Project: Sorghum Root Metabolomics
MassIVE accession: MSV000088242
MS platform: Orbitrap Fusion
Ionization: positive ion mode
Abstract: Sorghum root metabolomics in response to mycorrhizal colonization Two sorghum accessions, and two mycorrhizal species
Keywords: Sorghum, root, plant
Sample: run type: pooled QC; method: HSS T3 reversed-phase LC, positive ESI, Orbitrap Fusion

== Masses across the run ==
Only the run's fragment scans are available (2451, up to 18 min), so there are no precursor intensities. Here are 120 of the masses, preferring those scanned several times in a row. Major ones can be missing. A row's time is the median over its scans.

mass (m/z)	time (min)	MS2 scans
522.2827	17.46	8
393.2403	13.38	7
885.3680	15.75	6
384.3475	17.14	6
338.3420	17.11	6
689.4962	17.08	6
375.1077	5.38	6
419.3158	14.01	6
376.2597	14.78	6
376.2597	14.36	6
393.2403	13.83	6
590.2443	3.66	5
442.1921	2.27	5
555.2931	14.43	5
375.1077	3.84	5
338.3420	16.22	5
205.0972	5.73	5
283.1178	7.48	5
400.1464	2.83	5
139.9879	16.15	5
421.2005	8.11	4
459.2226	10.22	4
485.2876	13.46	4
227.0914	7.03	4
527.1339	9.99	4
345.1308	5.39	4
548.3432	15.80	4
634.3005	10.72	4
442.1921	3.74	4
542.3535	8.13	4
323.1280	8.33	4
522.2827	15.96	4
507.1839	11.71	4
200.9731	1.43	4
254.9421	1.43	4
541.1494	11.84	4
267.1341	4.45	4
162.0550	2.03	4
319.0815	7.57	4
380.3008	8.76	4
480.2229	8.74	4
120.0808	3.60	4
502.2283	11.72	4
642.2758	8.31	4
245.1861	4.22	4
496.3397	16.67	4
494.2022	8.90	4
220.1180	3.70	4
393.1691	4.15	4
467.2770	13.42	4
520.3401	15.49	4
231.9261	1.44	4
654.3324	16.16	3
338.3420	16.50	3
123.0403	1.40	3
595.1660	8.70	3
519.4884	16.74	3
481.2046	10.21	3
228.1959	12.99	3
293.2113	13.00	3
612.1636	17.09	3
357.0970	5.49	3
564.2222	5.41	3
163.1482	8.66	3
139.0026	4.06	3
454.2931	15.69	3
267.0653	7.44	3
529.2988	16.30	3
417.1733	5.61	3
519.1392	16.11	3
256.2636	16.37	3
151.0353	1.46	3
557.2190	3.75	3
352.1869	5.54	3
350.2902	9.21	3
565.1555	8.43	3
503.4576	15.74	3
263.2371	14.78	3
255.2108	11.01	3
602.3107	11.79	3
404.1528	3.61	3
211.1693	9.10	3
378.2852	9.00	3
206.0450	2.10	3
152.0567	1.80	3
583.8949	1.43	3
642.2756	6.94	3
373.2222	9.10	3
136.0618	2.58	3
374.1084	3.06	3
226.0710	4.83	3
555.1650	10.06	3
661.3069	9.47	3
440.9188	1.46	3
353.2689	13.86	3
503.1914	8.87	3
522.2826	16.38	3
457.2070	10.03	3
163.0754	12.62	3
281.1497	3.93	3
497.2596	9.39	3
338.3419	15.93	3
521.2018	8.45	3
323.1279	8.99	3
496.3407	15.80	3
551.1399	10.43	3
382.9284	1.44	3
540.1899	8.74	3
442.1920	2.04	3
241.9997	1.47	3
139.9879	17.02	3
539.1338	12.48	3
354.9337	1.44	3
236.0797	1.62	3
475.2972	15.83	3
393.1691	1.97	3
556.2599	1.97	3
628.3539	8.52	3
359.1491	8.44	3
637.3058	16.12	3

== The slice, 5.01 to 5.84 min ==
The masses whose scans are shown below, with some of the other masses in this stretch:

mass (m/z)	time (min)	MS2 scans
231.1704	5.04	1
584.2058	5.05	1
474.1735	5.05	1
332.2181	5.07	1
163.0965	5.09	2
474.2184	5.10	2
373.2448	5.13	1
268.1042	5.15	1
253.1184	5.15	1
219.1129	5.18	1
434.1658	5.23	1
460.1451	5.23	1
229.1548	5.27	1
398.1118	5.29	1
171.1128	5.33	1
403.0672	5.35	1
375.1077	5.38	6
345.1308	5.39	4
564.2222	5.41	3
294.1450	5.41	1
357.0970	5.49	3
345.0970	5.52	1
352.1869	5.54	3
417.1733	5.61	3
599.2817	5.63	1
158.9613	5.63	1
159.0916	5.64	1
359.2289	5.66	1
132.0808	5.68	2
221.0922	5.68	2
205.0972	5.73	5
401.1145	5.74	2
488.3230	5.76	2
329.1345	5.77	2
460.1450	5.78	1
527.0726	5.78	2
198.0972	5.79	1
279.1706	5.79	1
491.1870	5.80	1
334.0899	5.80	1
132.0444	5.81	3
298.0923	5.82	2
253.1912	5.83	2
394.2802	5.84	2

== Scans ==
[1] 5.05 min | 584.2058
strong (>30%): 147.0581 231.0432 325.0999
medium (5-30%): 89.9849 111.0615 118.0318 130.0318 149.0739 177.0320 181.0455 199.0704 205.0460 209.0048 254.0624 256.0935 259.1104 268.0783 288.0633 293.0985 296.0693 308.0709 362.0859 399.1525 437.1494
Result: C21H38N5O10S2+; most likely C21H37N5O10S2 as [M+H]+. No structure assigned. Likely class: Carboxylic acids and derivatives.
Chance of each structure for C21H37N5O10S2 [M+H]+:
  CC(C)(CO)C(O)C(=O)NCCC(=O)NCCSSCC(NC(=O)CCC(N)C(=O)O)C(=O)NCC(=O)O (in silico) (0.20)
  something else (0.80)
Peak assignments:
  118.0318 = C4H8NOS+
  130.0318 = C5H8NOS+
  147.0581 = C5H11N2OS+
  149.0739 = C5H13N2OS+
  199.0704 = C8H11N2O4+
  205.0460 = C7H13N2OS2+
  256.0935 = C11H18N3S2+
  288.0633 = C10H14N3O5S+
  308.0709 = C9H14N3O9+
  325.0999 = C18H17N2O2S+
  399.1525 = C13H27N4O8S+

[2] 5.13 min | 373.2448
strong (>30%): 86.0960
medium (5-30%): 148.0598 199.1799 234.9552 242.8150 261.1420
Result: Composition C17H33N4O5+; not identified further. Another ion of the same compound would help confirm this.
Peak assignments:
  86.0960 = C5H12N+
  148.0598 = C5H10NO4+
  199.1799 = C11H23N2O+

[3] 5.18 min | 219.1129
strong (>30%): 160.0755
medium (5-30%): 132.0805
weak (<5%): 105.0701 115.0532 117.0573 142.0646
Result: Putatively N-Acetylserotonin (C12H14N2O2, [M+H]+): CC(=O)NCCc1c[nH]c2ccc(O)cc12.
Peak assignments:
  105.0701 = C8H9+
  115.0532 = C9H7+
  132.0805 = C9H10N+
  142.0646 = C10H8N+
  160.0755 = C10H10NO+

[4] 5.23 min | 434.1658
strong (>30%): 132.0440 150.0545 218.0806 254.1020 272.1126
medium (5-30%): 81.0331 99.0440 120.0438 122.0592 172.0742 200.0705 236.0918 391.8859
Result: C18H28NO11+; most likely C18H27NO11 as [M+H]+. No structure assigned.
Chance of each structure for C18H27NO11 [M+H]+:
  O=C(O)c1ccccc1NCC(O)C(OC1OC(CO)C(O)C(O)C1O)C(O)CO (in silico) (0.11)
  O=C(O)c1ccccc1NCC(O)C(O)C(O)COC1OC(CO)C(O)C(O)C1O (in silico) (0.06)
  O=C(O)c1ccccc1NCC(O)C(O)C(CO)OC1OC(CO)C(O)C(O)C1O (in silico) (0.03)
  something else (0.80)
Peak assignments:
  81.0331 = C5H5O+
  99.0440 = C5H7O2+
  120.0438 = C7H6NO+
  122.0592 = C7H8NO+
  132.0440 = C8H6NO+
  150.0545 = C8H8NO2+
  172.0742 = C11H10NO+
  200.0705 = C12H10NO2+
  218.0806 = C12H12NO3+
  236.0918 = C12H14NO4+
  254.1020 = C12H16NO5+
  272.1126 = C12H18NO6+

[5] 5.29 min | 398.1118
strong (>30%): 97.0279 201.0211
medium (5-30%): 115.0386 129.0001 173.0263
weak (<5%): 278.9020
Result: Best ion formula, uncertain: C14H24NO10S+.
Peak assignments:
  97.0279 = C5H5O2+
  115.0386 = C5H7O3+
  129.0001 = C5H5O2S+
  173.0263 = C7H9O3S+
  201.0211 = C8H9O4S+

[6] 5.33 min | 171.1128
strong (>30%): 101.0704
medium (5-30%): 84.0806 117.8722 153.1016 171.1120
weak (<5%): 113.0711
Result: Composition C8H15N2O2+; not identified further.
Peak assignments:
  84.0806 = C5H10N+
  101.0704 = C4H9N2O+
  113.0711 = C5H9N2O+
  153.1016 = C8H13N2O+
  171.1120 = C8H15N2O2+ (precursor)

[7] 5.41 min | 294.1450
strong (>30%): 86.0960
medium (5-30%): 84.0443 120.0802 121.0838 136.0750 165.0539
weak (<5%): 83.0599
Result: Composition C14H20N3O4+; not identified further.
Peak assignments:
  83.0599 = C4H7N2+
  84.0443 = C4H6NO+
  86.0960 = C5H12N+
  120.0802 = C8H10N+
  136.0750 = C8H10NO+
  165.0539 = C9H9O3+

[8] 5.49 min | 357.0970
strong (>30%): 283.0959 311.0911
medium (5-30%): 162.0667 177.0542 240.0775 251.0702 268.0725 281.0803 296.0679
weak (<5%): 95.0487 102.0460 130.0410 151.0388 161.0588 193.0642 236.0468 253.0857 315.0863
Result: Composition C19H17O7+; not identified further.
Peak assignments:
  151.0388 = C8H7O3+
  177.0542 = C10H9O3+
  193.0642 = C14H9O+
  251.0702 = C16H11O3+
  268.0725 = C16H12O4+•
  281.0803 = C17H13O4+
  283.0959 = C17H15O4+
  311.0911 = C18H15O5+

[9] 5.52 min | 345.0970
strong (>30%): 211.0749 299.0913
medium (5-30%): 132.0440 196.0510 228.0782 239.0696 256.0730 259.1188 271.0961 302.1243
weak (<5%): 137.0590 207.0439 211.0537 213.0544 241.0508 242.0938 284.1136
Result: C18H17O7+; most likely C18H16O7 as [M+H]+. No structure assigned. Likely class: 2-arylbenzofuran flavonoids.
Chance of each structure for C18H16O7 [M+H]+:
  COc1cc(-c2oc3cc(OC)c(O)cc3c2CC(=O)O)ccc1O (in silico) (0.16)
  COc1cc(C=O)cc(-c2cc(C=CC(=O)O)cc(OC)c2O)c1O (0.07)
  something else (0.77)
Peak assignments:
  137.0590 = C8H9O2+
  211.0749 = C14H11O2+
  239.0696 = C15H11O3+
  256.0730 = C15H12O4+•
  271.0961 = C16H15O4+
  299.0913 = C17H15O5+

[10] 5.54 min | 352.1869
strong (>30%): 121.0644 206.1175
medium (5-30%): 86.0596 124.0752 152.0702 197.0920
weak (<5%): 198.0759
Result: C17H26N3O5+; most likely C17H25N3O5 as [M+H]+. No structure assigned.
Chance of each structure for C17H25N3O5 [M+H]+:
  NC(CCC(=O)NCCCC(=O)NCCc1ccc(O)cc1)C(=O)O (in silico) (0.22)
  something else (0.78)
Peak assignments:
  86.0596 = C4H8NO+
  121.0644 = C8H9O+
  124.0752 = C7H10NO+
  152.0702 = C8H10NO2+
  197.0920 = C9H13N2O3+
  206.1175 = C12H16NO2+

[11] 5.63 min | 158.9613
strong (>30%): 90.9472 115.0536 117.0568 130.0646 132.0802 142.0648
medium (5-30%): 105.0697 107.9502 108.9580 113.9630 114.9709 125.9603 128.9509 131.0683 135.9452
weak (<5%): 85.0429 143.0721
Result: Mass differences fit CO2 to 114.9709.

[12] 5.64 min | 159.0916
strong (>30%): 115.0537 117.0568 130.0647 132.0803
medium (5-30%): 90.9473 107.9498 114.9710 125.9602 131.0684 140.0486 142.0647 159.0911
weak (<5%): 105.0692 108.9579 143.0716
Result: C10H11N2+; most likely C10H10N2 as [M+H]+. No structure assigned. Likely class: Indoles and derivatives.
Chance of each structure for C10H10N2 [M+H]+:
  1,2,3,4-tetrahydropyrrolo[2,3-b]indole, c1ccc2c3c([nH]c2c1)NCC3 (0.39)
  3-(aziridin-2-yl)-1H-indole, c1ccc2c(C3CN3)c[nH]c2c1 (0.10)
  2-(1H-indol-3-yl)ethanimine, N=CCc1c[nH]c2ccccc12 (0.06)
  something else (0.45)
Peak assignments:
  105.0692 = C8H9+
  115.0537 = C9H7+
  117.0568 = C8H7N+•
  130.0647 = C9H8N+
  132.0803 = C9H10N+
  142.0647 = C10H8N+
  159.0911 = C10H11N2+ (precursor)

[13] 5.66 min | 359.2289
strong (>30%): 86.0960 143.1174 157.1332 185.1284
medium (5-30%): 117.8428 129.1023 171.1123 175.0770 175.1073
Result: C16H31N4O5+; most likely C16H30N4O5 as [M+H]+. No structure assigned.
Peak assignments:
  86.0960 = C5H12N+
  129.1023 = C6H13N2O+
  143.1174 = C7H15N2O+
  157.1332 = C8H17N2O+
  171.1123 = C8H15N2O2+
  175.1073 = C7H15N2O3+
  185.1284 = C9H17N2O2+

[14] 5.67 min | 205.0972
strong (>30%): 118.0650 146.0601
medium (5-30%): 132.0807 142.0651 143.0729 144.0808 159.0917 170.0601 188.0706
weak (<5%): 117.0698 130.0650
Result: Tryptophan, C11H12N2O2, [M+H]+, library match (level 2). SMILES c1cccc2c(CC(N)C(=O)O)c[nH]c12.
Peak assignments:
  117.0698 = C9H9+
  118.0650 = C8H8N+
  130.0650 = C9H8N+ indolylmethyl (quinolinium)
  132.0807 = C9H10N+
  142.0651 = C10H8N+
  144.0808 = C10H10N+
  146.0601 = C9H8NO+
  159.0917 = C10H11N2+ tryptophan immonium
  170.0601 = C11H8NO+
  188.0706 = C11H10NO2+

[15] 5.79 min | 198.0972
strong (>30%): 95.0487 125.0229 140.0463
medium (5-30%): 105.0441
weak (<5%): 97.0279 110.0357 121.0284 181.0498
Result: Not annotated.

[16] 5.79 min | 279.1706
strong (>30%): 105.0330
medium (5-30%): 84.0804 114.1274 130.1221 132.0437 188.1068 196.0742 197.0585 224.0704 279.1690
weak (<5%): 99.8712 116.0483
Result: Composition C15H23N2O3+; not identified further.
Chance of each structure for C15H22N2O3 [M+H]+:
  ethyl (2S)-6-amino-2-benzamidohexanoate, CCOC(=O)C(CCCCN)NC(=O)c1ccccc1 (0.07)
  CN(C)CCCCC(NC(=O)c1ccccc1)C(=O)O (in silico) (0.06)
  something else (0.87)
Peak assignments:
  84.0804 = C5H10N+
  105.0330 = C7H5O+
  114.1274 = C7H16N+
  116.0483 = C8H6N+
  130.1221 = C7H16NO+
  132.0437 = C8H6NO+
  188.1068 = C12H14NO+
  279.1690 = C15H23N2O3+ (precursor)

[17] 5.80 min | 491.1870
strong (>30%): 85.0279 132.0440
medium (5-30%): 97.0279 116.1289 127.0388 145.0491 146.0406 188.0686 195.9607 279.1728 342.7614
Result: Tentatively Proteacin, N#CC(OC1OC(CO)C(O)C(O)C1O)c1ccc(OC2OC(CO)C(O)C(O)C2O)cc1 or a related isomer (C20H27NO12, [M+NH4]+).
Chance of each structure for C20H27NO12 [M+NH4]+:
  Proteacin, N#CC(OC1OC(CO)C(O)C(O)C1O)c1ccc(OC2OC(CO)C(O)C(O)C2O)cc1 (0.13)
  Dhurrin 6'-glucoside, N#CC(OC1OC(COC2OC(CO)C(O)C(O)C2O)C(O)C(O)C1O)c1ccc(O)cc1 (0.03)
  something else (0.84)
Peak assignments:
  85.0279 = C4H5O2+
  97.0279 = C5H5O2+
  127.0388 = C6H7O3+
  132.0440 = C8H6NO+
  145.0491 = C6H9O4+

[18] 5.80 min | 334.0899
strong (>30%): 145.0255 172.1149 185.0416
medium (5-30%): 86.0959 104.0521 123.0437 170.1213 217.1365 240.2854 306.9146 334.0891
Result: [M+Na]+ of C14H17NO7; probably Dhurrin, N#CC(OC1OC(CO)C(O)C(O)C1O)c1ccc(O)cc1 or a near isomer.
Peak assignments:
  86.0959 = C5H12N+
  123.0437 = C7H7O2+
  145.0255 = C7H6NaO2+
  185.0416 = C6H10NaO5+
  334.0891 = C14H17NNaO7+ (precursor)

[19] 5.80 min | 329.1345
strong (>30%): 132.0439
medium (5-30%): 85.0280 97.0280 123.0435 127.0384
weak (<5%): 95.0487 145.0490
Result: Elutes with scan 18, and together they fit one molecule, C14H17NO7, as [M+Na]+ there and [M+NH4]+ here. Tentatively Dhurrin, N#CC(OC1OC(CO)C(O)C(O)C1O)c1ccc(O)cc1 or a related isomer (C14H17NO7, [M+NH4]+).
Peak assignments:
  85.0280 = C4H5O2+
  97.0280 = C5H5O2+
  123.0435 = C7H7O2+
  127.0384 = C6H7O3+
  132.0439 = C8H6NO+
  145.0490 = C6H9O4+

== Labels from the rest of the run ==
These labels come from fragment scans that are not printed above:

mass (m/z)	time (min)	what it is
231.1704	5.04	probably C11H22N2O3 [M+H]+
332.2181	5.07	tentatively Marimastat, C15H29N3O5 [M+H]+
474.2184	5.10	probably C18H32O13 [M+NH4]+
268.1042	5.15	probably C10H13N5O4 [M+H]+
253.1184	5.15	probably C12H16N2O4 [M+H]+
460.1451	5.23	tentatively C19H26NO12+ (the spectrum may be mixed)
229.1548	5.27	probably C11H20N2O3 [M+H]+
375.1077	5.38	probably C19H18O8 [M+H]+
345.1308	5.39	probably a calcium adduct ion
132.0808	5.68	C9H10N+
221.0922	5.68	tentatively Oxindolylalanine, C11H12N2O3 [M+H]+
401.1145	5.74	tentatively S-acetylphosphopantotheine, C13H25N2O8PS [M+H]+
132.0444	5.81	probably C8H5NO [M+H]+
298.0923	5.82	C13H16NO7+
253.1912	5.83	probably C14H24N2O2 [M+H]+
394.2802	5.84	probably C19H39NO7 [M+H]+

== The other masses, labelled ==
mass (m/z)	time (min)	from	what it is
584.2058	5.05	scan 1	probably C21H37N5O10S2 [M+H]+
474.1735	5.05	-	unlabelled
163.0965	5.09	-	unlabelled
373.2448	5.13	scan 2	probably C17H33N4O5+
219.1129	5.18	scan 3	putatively N-Acetylserotonin, C12H14N2O2 [M+H]+
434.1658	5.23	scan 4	probably C18H27NO11 [M+H]+
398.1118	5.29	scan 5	tentatively C14H24NO10S+
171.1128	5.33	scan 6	C8H15N2O2+
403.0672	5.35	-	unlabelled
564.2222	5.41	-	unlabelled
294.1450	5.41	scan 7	C14H20N3O4+
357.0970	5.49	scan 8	C19H17O7+
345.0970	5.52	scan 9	probably C18H16O7 [M+H]+
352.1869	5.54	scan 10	probably C17H25N3O5 [M+H]+
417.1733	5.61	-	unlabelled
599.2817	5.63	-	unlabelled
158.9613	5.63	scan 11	unlabelled
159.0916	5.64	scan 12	probably C10H10N2 [M+H]+
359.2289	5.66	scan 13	probably C16H30N4O5 [M+H]+
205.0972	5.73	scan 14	putatively Tryptophan, C11H12N2O2 [M+H]+
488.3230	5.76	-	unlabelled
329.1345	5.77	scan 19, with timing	probably [M+NH4]+ of the molecule that gives 334.0899 (likely Dhurrin or an isomer)
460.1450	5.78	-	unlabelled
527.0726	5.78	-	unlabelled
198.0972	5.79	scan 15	unlabelled
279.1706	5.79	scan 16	C15H23N2O3+
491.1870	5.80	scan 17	tentatively Proteacin or an isomer, C20H27NO12 [M+NH4]+
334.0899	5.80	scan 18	likely Dhurrin or an isomer, C14H17NO7 [M+Na]+

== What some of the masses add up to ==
- At 5.80 min, 2 masses probably come from one molecule, likely Dhurrin or an isomer (C14H17NO7): 334.0899 [M+Na]+ and 329.1345 [M+NH4]+.